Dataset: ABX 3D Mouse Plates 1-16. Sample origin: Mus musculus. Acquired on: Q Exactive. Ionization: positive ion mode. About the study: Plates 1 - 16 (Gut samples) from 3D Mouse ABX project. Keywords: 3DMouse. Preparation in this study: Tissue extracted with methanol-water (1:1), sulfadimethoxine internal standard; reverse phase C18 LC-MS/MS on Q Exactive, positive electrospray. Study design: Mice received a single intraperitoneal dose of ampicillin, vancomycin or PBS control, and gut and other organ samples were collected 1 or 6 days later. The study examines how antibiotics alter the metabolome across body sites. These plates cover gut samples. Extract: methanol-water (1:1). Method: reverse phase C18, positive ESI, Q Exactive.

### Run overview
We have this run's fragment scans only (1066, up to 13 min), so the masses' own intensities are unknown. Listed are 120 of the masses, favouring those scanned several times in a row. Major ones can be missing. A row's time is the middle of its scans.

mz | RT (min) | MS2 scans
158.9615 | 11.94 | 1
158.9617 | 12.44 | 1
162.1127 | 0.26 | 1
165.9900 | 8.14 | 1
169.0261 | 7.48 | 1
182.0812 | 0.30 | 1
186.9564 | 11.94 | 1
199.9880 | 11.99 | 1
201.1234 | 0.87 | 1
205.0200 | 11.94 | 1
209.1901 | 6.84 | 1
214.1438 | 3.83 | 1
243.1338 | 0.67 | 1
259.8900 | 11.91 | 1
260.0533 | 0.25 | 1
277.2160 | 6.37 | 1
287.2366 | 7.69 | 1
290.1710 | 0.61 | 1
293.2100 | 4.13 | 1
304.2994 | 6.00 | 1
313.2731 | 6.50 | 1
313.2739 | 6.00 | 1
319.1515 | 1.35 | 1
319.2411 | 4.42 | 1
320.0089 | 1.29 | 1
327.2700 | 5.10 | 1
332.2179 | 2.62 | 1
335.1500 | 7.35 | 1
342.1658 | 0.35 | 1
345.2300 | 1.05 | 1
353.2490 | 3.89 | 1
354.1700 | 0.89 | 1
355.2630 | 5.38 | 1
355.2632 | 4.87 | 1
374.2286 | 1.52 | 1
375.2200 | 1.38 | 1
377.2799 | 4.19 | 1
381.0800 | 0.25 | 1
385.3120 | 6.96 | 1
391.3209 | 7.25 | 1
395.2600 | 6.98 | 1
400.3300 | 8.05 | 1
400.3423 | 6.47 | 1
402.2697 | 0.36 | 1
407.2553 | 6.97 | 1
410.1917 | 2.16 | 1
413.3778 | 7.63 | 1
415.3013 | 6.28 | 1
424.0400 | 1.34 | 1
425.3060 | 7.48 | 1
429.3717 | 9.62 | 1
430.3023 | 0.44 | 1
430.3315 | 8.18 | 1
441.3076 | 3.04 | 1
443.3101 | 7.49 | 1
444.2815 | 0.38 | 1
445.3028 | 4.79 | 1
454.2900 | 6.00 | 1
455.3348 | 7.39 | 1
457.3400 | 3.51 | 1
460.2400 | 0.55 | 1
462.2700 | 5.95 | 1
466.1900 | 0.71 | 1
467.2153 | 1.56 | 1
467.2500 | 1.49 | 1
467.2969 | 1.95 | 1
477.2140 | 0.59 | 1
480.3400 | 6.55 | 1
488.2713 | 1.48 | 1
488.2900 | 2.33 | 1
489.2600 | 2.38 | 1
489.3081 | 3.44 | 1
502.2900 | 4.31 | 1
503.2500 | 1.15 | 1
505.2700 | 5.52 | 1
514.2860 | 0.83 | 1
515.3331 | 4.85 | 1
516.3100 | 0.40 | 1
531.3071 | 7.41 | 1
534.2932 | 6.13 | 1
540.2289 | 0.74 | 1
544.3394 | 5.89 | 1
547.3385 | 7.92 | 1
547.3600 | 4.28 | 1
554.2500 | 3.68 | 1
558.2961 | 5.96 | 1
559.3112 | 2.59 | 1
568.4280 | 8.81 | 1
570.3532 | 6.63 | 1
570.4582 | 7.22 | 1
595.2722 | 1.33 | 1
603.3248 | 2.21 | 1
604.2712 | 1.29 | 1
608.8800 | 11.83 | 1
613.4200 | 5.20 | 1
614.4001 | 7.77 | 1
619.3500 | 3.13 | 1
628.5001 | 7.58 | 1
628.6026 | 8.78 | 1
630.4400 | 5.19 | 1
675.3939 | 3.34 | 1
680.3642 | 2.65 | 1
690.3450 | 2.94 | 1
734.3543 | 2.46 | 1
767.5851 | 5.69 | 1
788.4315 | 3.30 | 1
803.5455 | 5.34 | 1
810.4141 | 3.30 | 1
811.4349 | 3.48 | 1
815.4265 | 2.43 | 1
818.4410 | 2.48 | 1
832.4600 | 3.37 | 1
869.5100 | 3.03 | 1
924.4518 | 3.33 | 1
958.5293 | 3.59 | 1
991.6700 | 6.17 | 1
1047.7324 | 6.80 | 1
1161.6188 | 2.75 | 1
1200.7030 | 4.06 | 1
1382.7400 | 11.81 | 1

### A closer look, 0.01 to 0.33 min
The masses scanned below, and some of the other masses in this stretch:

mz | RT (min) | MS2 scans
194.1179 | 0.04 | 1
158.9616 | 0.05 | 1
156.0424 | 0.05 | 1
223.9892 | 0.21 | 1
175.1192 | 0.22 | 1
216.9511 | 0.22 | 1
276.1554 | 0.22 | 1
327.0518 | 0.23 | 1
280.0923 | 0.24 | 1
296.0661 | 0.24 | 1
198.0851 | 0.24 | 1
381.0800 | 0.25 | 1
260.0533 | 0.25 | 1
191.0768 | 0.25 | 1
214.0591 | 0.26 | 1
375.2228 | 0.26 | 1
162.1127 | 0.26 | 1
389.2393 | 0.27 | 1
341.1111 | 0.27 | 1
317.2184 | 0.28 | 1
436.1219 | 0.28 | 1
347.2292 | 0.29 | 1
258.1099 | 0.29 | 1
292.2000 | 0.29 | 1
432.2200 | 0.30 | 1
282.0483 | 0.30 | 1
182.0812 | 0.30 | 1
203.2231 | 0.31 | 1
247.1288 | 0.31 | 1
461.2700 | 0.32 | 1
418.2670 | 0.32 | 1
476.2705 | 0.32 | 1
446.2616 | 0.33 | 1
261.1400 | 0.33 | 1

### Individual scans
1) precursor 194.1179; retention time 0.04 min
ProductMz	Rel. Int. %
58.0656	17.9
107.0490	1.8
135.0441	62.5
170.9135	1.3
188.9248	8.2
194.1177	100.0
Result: Tentatively (4-carboxyphenyl)methyl-trimethylazanium, C[N+](C)(C)Cc1ccc(C(=O)O)cc1 (C11H16NO2, [M]+). Estimated probability 0.57.
Peaks:
- 58.0656 = C3H8N+
- 135.0441 = C8H7O2+ loss of C3H9N
- 194.1177 = precursor
Possible structures for C11H16NO2 [M]+ (probability):
- (4-carboxyphenyl)methyl-trimethylazanium, C[N+](C)(C)Cc1ccc(C(=O)O)cc1: 57%
- (3-carboxyphenyl)methyl-trimethylazanium, C[N+](C)(C)Cc1cccc(C(=O)O)c1: 6%
- other: 37%

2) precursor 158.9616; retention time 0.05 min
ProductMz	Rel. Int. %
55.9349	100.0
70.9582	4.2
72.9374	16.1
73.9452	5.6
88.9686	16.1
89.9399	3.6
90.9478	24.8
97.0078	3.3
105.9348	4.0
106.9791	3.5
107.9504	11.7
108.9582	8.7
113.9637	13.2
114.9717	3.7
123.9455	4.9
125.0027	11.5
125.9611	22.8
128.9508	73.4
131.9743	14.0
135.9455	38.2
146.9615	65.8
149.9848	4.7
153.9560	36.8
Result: Reads as salt cluster ion. Estimated probability 0.80.

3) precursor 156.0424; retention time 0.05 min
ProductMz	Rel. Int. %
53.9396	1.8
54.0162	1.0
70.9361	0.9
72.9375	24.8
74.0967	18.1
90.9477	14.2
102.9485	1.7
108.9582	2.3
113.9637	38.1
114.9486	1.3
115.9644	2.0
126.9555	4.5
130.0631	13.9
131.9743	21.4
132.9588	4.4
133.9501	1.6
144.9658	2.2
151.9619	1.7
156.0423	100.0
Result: Reads as inorganic or metal-containing ion. A better scan would help confirm this. Estimated probability 0.77.

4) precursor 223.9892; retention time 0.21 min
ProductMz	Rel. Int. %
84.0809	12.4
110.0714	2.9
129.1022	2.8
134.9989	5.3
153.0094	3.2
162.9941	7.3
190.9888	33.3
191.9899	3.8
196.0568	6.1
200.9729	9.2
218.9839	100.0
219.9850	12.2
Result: Reads as metal adduct ion. Estimated probability 0.58.

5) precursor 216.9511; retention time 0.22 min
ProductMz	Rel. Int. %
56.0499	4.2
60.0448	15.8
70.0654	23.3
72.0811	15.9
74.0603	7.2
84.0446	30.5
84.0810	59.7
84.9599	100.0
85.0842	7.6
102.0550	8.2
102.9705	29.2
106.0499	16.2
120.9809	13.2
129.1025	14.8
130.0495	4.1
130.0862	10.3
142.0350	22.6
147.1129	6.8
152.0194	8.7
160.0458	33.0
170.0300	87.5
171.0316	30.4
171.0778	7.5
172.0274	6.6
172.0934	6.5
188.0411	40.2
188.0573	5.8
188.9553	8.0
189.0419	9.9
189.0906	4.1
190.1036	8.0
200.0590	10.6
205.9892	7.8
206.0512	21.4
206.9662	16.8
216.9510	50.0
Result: Reads as inorganic or metal-containing ion. A better scan would help confirm this. Estimated probability 0.78.

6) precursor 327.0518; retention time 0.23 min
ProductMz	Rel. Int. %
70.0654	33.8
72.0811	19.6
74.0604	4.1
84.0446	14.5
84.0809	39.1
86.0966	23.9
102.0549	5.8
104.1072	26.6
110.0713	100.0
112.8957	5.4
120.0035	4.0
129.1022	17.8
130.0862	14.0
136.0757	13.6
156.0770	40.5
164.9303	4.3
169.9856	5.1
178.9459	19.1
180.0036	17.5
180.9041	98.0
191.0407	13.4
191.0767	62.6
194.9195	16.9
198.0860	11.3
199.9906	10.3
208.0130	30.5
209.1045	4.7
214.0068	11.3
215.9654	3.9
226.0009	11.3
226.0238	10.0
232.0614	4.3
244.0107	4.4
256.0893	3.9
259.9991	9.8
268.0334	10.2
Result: Small ions: 156.0770 C6H10N3O2+, 110.0713 C5H8N3+, 104.1072 C5H14NO+, 102.0549 C4H8NO2+, 86.0966 C5H12N+, 84.0809 C5H10N+, 84.0446 C4H6NO+, 72.0811 C4H10N+, 70.0654 C4H8N+. Possible markers: 110.0713 (histidine immonium), 104.1072 (choline), 86.0966 (leucine or isoleucine immonium).

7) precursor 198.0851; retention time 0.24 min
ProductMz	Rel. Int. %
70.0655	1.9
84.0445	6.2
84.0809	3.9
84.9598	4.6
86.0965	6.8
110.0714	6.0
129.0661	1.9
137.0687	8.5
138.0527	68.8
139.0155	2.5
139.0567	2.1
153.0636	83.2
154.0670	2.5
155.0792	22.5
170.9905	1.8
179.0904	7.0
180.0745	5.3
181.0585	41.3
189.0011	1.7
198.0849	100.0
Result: Level 2: Citrulline | C6H13N3O3 | [M+Na]+ | NC(=O)NCCCC(N)C(=O)O.
Peaks:
- 137.0687 = C5H10N2NaO+ loss of CH3NO2
- 138.0527 = C5H9NNaO2+ loss of CH4N2O
- 153.0636 = C5H10N2NaO2+ loss of CH3NO
- 155.0792 = C5H12N2NaO2+ loss of HNCO
- 180.0745 = C6H11N3NaO2+ loss of H2O
- 181.0585 = C6H10N2NaO3+ loss of NH3
- 198.0849 = precursor

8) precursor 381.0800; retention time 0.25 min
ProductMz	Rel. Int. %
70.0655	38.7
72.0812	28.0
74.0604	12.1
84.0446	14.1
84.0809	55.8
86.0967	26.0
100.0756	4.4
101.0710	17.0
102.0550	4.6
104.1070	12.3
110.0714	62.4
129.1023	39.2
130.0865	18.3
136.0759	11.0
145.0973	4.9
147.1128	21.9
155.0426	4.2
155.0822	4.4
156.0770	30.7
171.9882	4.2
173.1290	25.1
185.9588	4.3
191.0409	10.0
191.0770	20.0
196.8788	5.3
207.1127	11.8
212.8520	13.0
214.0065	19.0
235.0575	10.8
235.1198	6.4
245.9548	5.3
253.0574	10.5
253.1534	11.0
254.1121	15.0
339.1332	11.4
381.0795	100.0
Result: Reads as inorganic or metal-containing ion. A better scan would help confirm this. Estimated probability 0.76.

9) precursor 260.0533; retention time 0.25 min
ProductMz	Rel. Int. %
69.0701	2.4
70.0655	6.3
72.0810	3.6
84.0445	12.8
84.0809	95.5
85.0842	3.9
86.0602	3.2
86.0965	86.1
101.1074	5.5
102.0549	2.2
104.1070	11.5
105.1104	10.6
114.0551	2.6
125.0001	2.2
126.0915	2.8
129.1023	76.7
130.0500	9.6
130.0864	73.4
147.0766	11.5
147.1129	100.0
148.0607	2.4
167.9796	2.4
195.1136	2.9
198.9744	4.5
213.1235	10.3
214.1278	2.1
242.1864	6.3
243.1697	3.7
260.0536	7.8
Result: Best ion formula, uncertain: C6H15NO8P+. The call may need more than this one scan. Estimated probability 0.62.
Peaks:
- 70.0655 = C4H8N+
- 84.0445 = C4H6NO+
- 84.0809 = C5H10N+
- 86.0965 = C5H12N+
- 104.1070 = C5H14NO+
- 130.0500 = C5H8NO3+
- 130.0864 = C6H12NO2+
- 260.0536 = precursor
Possible structures for C6H14NO8P [M+H]+ (probability):
- glycero-3-phosphoserine, NC(COP(=O)(O)OCC(O)CO)C(=O)O: 39%
- other: 61%

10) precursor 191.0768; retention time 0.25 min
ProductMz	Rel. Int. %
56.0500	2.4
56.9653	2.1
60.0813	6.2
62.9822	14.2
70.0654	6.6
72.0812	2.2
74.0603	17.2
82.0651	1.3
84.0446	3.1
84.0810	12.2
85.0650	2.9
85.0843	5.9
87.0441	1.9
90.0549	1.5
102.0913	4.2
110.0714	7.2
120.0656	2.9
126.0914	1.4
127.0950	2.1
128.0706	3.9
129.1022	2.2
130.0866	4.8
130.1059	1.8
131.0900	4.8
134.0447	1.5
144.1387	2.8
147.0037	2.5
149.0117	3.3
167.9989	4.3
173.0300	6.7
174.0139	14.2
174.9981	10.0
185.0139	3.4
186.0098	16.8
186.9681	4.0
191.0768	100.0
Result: Small ions: 128.0706 C6H10NO2+, 120.0656 C4H10NO3+, 90.0549 C3H8NO2+.

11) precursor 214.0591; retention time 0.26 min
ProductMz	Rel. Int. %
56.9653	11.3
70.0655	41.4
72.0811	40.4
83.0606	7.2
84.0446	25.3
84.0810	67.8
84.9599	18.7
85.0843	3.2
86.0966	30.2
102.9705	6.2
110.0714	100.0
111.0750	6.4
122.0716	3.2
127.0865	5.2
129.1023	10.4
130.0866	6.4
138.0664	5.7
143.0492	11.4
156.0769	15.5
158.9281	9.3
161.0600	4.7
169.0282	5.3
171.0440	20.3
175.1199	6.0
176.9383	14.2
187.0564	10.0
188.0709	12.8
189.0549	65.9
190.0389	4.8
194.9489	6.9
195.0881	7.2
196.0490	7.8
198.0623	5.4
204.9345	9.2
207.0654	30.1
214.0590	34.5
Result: Comes out with scan 7, and together they fit one molecule, C6H13N3O3, as [M+Na]+ there and [M+K]+ here. Tentatively Citrulline, NC(=O)NCCCC(N)C(=O)O (C6H13N3O3, [M+K]+). Estimated probability 0.55.
Peaks:
- 70.0655 = C4H8N+
- 72.0811 = C4H10N+
- 83.0606 = C4H7N2+
- 84.0446 = C4H6NO+
- 84.0810 = C5H10N+
- 86.0966 = C5H12N+
- 110.0714 = C5H8N3+
- 127.0865 = C6H11N2O+ loss of H2KNO2
- 130.0866 = C6H12NO2+ loss of HKN2O
- 138.0664 = C6H8N3O+
- 156.0769 = C6H10N3O2+
- 196.0490 = C6H11KN3O2+ loss of H2O
- 214.0590 = precursor
Possible structures for C6H13N3O3 [M+K]+ (probability):
- Citrulline, NC(=O)NCCCC(N)C(=O)O: 55%
- other: 45%

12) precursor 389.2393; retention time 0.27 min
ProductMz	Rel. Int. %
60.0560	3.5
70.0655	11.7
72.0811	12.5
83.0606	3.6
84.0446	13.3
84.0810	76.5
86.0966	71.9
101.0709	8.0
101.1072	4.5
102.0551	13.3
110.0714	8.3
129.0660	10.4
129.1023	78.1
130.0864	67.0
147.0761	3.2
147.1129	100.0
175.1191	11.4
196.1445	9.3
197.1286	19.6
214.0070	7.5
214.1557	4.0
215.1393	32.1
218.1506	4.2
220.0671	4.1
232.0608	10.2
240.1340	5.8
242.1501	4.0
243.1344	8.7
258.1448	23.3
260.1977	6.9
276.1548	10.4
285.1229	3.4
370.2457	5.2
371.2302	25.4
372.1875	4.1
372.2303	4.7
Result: [M+H]+ of C17H32N4O6; a weak lead is glutamylleucyllysine, CC(C)CC(NC(=O)C(N)CCC(=O)O)C(=O)NC(CCCCN)C(=O)O or something close to it. Estimated probability 0.52. Class: Polypeptides.
Peaks:
- 70.0655 = C4H8N+
- 72.0811 = C4H10N+
- 84.0446 = C4H6NO+
- 84.0810 = C5H10N+
- 86.0966 = C5H12N+
- 101.0709 = C4H9N2O+
- 101.1072 = C5H13N2+
- 102.0551 = C4H8NO2+
- 110.0714 = C5H8N3+
- 129.0660 = C5H9N2O2+
- 130.0864 = C6H12NO2+
- 147.1129 = C6H15N2O2+
- 175.1191 = C6H15N4O2+
- 196.1445 = C10H18N3O+
- 197.1286 = C10H17N2O2+
- 214.1557 = C10H20N3O2+
- 215.1393 = C10H19N2O3+
- 218.1506 = C9H20N3O3+
- 240.1340 = C11H18N3O3+
- 242.1501 = C11H20N3O3+
- 243.1344 = C11H19N2O4+
- 258.1448 = C11H20N3O4+
- 260.1977 = C12H26N3O3+
- 276.1548 = C11H22N3O5+
- 371.2302 = C17H31N4O5+ loss of H2O
Possible structures for C17H32N4O6 [M+H]+ (probability):
- glutamylleucyllysine, CC(C)CC(NC(=O)C(N)CCC(=O)O)C(=O)NC(CCCCN)C(=O)O: 21%
- leucylglutamyllysine, CC(C)CC(N)C(=O)NC(CCC(=O)O)C(=O)NC(CCCCN)C(=O)O: 9%
- glutamylisoleucyllysine, CCC(C)C(NC(=O)C(N)CCC(=O)O)C(=O)NC(CCCCN)C(=O)O: 6%
- IEK, CCC(C)C(N)C(=O)NC(CCC(=O)O)C(=O)NC(CCCCN)C(=O)O: 4%
- other: 60%

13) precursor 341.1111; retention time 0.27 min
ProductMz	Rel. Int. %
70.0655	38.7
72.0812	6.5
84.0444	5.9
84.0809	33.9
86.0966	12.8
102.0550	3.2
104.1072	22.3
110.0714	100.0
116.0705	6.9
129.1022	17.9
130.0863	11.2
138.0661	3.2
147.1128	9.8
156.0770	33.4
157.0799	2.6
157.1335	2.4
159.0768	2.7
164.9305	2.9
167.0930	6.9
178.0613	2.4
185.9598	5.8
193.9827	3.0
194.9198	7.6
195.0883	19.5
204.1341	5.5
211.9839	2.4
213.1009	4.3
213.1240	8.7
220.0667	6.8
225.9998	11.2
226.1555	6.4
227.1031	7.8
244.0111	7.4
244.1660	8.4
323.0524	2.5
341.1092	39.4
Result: Small ions: 167.0930 C7H11N4O+, 156.0770 C6H10N3O2+, 147.1128 C6H15N2O2+, 130.0863 C6H12NO2+, 116.0705 C5H10NO2+, 110.0714 C5H8N3+, 104.1072 C5H14NO+, 86.0966 C5H12N+, 84.0809 C5H10N+, 84.0444 C4H6NO+, 72.0812 C4H10N+, 70.0655 C4H8N+. Possible markers: 110.0714 (histidine immonium), 104.1072 (choline), 84.0809 (lysine or pipecolate immonium).

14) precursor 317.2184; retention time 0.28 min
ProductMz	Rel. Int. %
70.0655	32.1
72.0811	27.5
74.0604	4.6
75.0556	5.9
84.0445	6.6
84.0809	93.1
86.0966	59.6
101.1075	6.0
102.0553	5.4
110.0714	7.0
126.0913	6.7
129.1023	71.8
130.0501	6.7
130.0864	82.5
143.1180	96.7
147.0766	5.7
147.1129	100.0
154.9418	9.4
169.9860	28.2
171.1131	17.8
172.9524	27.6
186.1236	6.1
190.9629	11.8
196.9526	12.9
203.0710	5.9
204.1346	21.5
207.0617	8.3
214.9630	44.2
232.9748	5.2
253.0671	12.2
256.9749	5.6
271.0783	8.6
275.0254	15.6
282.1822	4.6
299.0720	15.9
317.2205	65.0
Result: Likely formula C14H28N4O4 ([M+H]+, ion C14H29N4O4+). Estimated probability 0.98. Class: Polypeptides.
Peaks:
- 70.0655 = C4H8N+
- 72.0811 = C4H10N+
- 74.0604 = C3H8NO+
- 75.0556 = C2H7N2O+
- 84.0445 = C4H6NO+
- 84.0809 = C5H10N+
- 86.0966 = C5H12N+
- 101.1075 = C5H13N2+
- 102.0553 = C4H8NO2+
- 110.0714 = C5H8N3+
- 126.0913 = C7H12NO+
- 130.0501 = C5H8NO3+
- 130.0864 = C6H12NO2+
- 143.1180 = C7H15N2O+
- 147.0766 = C5H11N2O3+
- 147.1129 = C6H15N2O2+
- 171.1131 = C8H15N2O2+
- 186.1236 = C8H16N3O2+
- 204.1346 = C8H18N3O3+
- 282.1822 = C14H24N3O3+ loss of H2O + NH3
- 317.2205 = precursor
Possible structures for C14H28N4O4 [M+H]+ (probability):
- leucylglycyllysine, CC(C)CC(N)C(=O)NCC(=O)NC(CCCCN)C(=O)O: 9%
- isoleucylglycyllysine, CCC(C)C(N)C(=O)NCC(=O)NC(CCCCN)C(=O)O: 7%
- glycylisoleucyllysine, CCC(C)C(NC(=O)CN)C(=O)NC(CCCCN)C(=O)O: 4%
- other: 80%

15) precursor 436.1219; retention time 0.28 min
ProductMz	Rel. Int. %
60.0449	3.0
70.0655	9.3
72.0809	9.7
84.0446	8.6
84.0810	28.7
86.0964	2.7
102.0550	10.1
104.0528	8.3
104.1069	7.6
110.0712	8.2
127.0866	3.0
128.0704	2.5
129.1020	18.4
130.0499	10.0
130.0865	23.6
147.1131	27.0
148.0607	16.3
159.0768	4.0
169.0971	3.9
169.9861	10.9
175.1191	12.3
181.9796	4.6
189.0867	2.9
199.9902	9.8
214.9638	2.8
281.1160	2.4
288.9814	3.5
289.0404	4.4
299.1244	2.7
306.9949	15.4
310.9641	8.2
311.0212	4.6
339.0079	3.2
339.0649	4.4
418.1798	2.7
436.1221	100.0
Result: Small ions: 159.0768 C6H11N2O3+, 148.0607 C5H10NO4+, 147.1131 C6H15N2O2+, 130.0865 C6H12NO2+, 130.0499 C5H8NO3+, 127.0866 C6H11N2O+, 110.0712 C5H8N3+, 104.1069 C5H14NO+, 102.0550 C4H8NO2+, 86.0964 C5H12N+, 84.0810 C5H10N+, 84.0446 C4H6NO+, 72.0809 C4H10N+, 70.0655 C4H8N+, 60.0449 C2H6NO+. Possible markers: 110.0712 (histidine immonium), 104.1069 (choline), 84.0810 (lysine or pipecolate immonium).

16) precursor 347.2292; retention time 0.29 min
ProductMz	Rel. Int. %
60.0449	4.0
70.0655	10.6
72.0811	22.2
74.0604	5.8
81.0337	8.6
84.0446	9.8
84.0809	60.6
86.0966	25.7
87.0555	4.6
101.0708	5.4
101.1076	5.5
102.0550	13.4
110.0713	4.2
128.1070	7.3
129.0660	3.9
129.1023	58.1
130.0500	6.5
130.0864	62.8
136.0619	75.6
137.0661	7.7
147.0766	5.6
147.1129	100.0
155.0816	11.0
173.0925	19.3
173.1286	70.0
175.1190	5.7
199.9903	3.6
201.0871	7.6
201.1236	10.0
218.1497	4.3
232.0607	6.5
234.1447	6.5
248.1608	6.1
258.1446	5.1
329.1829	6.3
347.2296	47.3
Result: Likely formula C15H30N4O5 ([M+H]+, ion C15H31N4O5+). Estimated probability 0.98.
Peaks:
- 70.0655 = C4H8N+
- 72.0811 = C4H10N+
- 74.0604 = C3H8NO+
- 81.0337 = C5H5O+
- 84.0446 = C4H6NO+
- 84.0809 = C5H10N+
- 86.0966 = C5H12N+
- 87.0555 = C3H7N2O+
- 101.0708 = C4H9N2O+
- 101.1076 = C5H13N2+
- 102.0550 = C4H8NO2+
- 110.0713 = C5H8N3+
- 128.1070 = C7H14NO+
- 130.0500 = C5H8NO3+
- 130.0864 = C6H12NO2+
- 147.0766 = C5H11N2O3+
- 147.1129 = C6H15N2O2+
- 155.0816 = C7H11N2O2+
- 173.0925 = C7H13N2O3+
- 173.1286 = C8H17N2O2+
- 175.1190 = C6H15N4O2+
- 201.0871 = C8H13N2O4+
- 201.1236 = C9H17N2O3+
- 218.1497 = C9H20N3O3+
- 234.1447 = C9H20N3O4+
- 248.1608 = C10H22N3O4+ loss of C5H9NO
- 258.1446 = C11H20N3O4+ loss of C4H11NO
- 347.2296 = precursor
Possible structures for C15H30N4O5 [M+H]+ (probability):
- isoleucylseryllysine, CCC(C)C(N)C(=O)NC(CO)C(=O)NC(CCCCN)C(=O)O: 13%
- Leu-Ser-Lys, CC(C)CC(N)C(=O)NC(CO)C(=O)NC(CCCCN)C(=O)O: 9%
- serylisoleucyllysine, CCC(C)C(NC(=O)C(N)CO)C(=O)NC(CCCCN)C(=O)O: 6%
- serylleucyllysine, CC(C)CC(NC(=O)C(N)CO)C(=O)NC(CCCCN)C(=O)O: 5%
- other: 67%

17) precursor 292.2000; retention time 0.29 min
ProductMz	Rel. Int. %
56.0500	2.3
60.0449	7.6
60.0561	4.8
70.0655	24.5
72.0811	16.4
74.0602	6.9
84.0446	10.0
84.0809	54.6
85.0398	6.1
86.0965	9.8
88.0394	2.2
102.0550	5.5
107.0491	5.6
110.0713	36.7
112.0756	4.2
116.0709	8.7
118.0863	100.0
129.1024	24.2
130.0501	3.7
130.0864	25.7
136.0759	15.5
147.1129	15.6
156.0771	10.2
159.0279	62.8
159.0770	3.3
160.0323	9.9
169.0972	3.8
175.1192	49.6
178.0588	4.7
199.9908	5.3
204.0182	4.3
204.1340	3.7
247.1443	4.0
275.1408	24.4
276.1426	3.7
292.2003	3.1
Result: Best ion formula, uncertain: C14H27N3NaO2+. This ion alone may not settle the call. Estimated probability 0.63.
Peaks:
- 60.0449 = C2H6NO+
- 70.0655 = C4H8N+
- 72.0811 = C4H10N+
- 74.0602 = C3H8NO+
- 84.0446 = C4H6NO+
- 84.0809 = C5H10N+
- 85.0398 = C3H5N2O+
- 86.0965 = C5H12N+
- 102.0550 = C4H8NO2+
- 107.0491 = C7H7O+
- 110.0713 = C5H8N3+
- 116.0709 = C5H10NO2+
- 118.0863 = C5H12NO2+
- 130.0864 = C6H12NO2+
- 136.0759 = C8H10NO+
- 147.1129 = C6H15N2O2+
- 156.0771 = C6H10N3O2+
- 178.0588 = C6H9N3NaO2+
- 292.2003 = precursor

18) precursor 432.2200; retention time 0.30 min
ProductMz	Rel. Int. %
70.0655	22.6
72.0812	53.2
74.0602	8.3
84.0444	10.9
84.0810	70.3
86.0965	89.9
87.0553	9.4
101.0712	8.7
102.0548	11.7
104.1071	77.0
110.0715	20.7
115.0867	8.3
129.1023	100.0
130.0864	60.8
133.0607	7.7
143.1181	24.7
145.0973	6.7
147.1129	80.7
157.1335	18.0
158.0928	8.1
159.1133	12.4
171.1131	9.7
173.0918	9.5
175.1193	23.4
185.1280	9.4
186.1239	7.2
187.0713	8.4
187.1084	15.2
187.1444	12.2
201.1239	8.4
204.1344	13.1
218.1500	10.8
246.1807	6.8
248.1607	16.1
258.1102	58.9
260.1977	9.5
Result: Small ions: 173.0918 C7H13N2O3+, 171.1131 C8H15N2O2+, 159.1133 C7H15N2O2+, 147.1129 C6H15N2O2+, 145.0973 C6H13N2O2+, 143.1181 C7H15N2O+, 130.0864 C6H12NO2+, 115.0867 C5H11N2O+, 110.0715 C5H8N3+, 104.1071 C5H14NO+, 102.0548 C4H8NO2+, 101.0712 C4H9N2O+, 87.0553 C3H7N2O+, 86.0965 C5H12N+, 84.0810 C5H10N+, 84.0444 C4H6NO+, 74.0602 C3H8NO+, 72.0812 C4H10N+, 70.0655 C4H8N+. Possible markers: 110.0715 (histidine immonium), 104.1071 (choline), 84.0810 (lysine or pipecolate immonium).

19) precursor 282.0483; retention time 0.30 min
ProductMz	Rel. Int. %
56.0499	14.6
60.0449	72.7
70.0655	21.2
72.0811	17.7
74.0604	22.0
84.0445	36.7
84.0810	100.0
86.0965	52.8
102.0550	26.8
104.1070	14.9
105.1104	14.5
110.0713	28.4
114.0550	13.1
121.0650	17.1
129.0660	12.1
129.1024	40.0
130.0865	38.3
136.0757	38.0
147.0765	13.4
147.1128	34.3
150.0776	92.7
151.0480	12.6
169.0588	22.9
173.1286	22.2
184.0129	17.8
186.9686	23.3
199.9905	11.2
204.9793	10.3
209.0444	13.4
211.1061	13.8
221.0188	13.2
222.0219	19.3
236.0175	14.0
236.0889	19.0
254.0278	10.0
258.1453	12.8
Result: Small ions: 150.0776 C6H8N5+, 147.0765 C5H11N2O3+, 130.0865 C6H12NO2+, 129.0660 C5H9N2O2+, 114.0550 C5H8NO2+, 110.0713 C5H8N3+, 102.0550 C4H8NO2+, 84.0445 C4H6NO+, 74.0604 C3H8NO+, 72.0811 C4H10N+, 70.0655 C4H8N+, 60.0449 C2H6NO+, 56.0499 C3H6N+. Possible markers: 110.0713 (histidine immonium), 84.0445 (glutamate or glutamine fragment), 70.0655 (proline immonium).

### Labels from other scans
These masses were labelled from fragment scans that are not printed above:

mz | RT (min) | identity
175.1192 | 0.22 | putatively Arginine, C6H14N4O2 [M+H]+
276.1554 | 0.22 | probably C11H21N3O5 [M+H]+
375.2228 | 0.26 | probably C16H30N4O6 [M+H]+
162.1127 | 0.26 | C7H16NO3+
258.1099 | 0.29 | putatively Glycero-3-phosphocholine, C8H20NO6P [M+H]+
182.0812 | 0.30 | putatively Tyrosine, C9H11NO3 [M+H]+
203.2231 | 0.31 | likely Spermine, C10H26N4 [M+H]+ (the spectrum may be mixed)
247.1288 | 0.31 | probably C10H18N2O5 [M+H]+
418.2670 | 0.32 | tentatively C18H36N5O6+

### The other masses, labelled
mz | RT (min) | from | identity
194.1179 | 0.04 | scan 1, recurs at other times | tentatively (4-carboxyphenyl)methyl-trimethylazanium, C11H16NO2 [M]+, usually a lab contaminant (perhaps background, or a peak's tail)
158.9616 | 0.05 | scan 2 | probably a salt cluster ion
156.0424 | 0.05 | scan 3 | probably an inorganic or metal-containing ion
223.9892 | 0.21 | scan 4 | probably a metal adduct ion
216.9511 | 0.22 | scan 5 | probably an inorganic or metal-containing ion
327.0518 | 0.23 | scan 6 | unlabelled
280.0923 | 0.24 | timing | probably [M+Na]+ of the molecule that gives 258.1099 (putatively Glycero-3-phosphocholine)
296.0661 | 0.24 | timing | probably [M+K]+ of the molecule that gives 258.1099 (putatively Glycero-3-phosphocholine)
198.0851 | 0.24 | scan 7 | putatively Citrulline, C6H13N3O3 [M+Na]+
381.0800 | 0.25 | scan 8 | probably an inorganic or metal-containing ion
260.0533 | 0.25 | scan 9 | tentatively C6H15NO8P+
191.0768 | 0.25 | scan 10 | unlabelled
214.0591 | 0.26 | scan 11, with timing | probably [M+K]+ of the molecule that gives 198.0851 (putatively Citrulline)
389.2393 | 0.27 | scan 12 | tentatively glutamylleucyllysine or an isomer, C17H32N4O6 [M+H]+
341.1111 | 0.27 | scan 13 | unlabelled
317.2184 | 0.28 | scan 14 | probably C14H28N4O4 [M+H]+
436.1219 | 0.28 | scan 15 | unlabelled
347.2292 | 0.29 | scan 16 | probably C15H30N4O5 [M+H]+
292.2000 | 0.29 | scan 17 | tentatively C14H27N3NaO2+
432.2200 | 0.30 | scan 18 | unlabelled
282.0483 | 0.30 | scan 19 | unlabelled
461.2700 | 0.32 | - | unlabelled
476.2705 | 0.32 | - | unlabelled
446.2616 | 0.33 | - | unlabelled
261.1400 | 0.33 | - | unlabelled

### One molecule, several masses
- At 0.24 min, 2 masses probably come from one molecule, putatively Citrulline (C6H13N3O3): 198.0851 [M+Na]+ and 214.0591 [M+K]+.
- At 0.29 min, 3 masses probably come from one molecule, putatively Glycero-3-phosphocholine (C8H20NO6P): 258.1099 [M+H]+, 280.0923 [M+Na]+ and 296.0661 [M+K]+.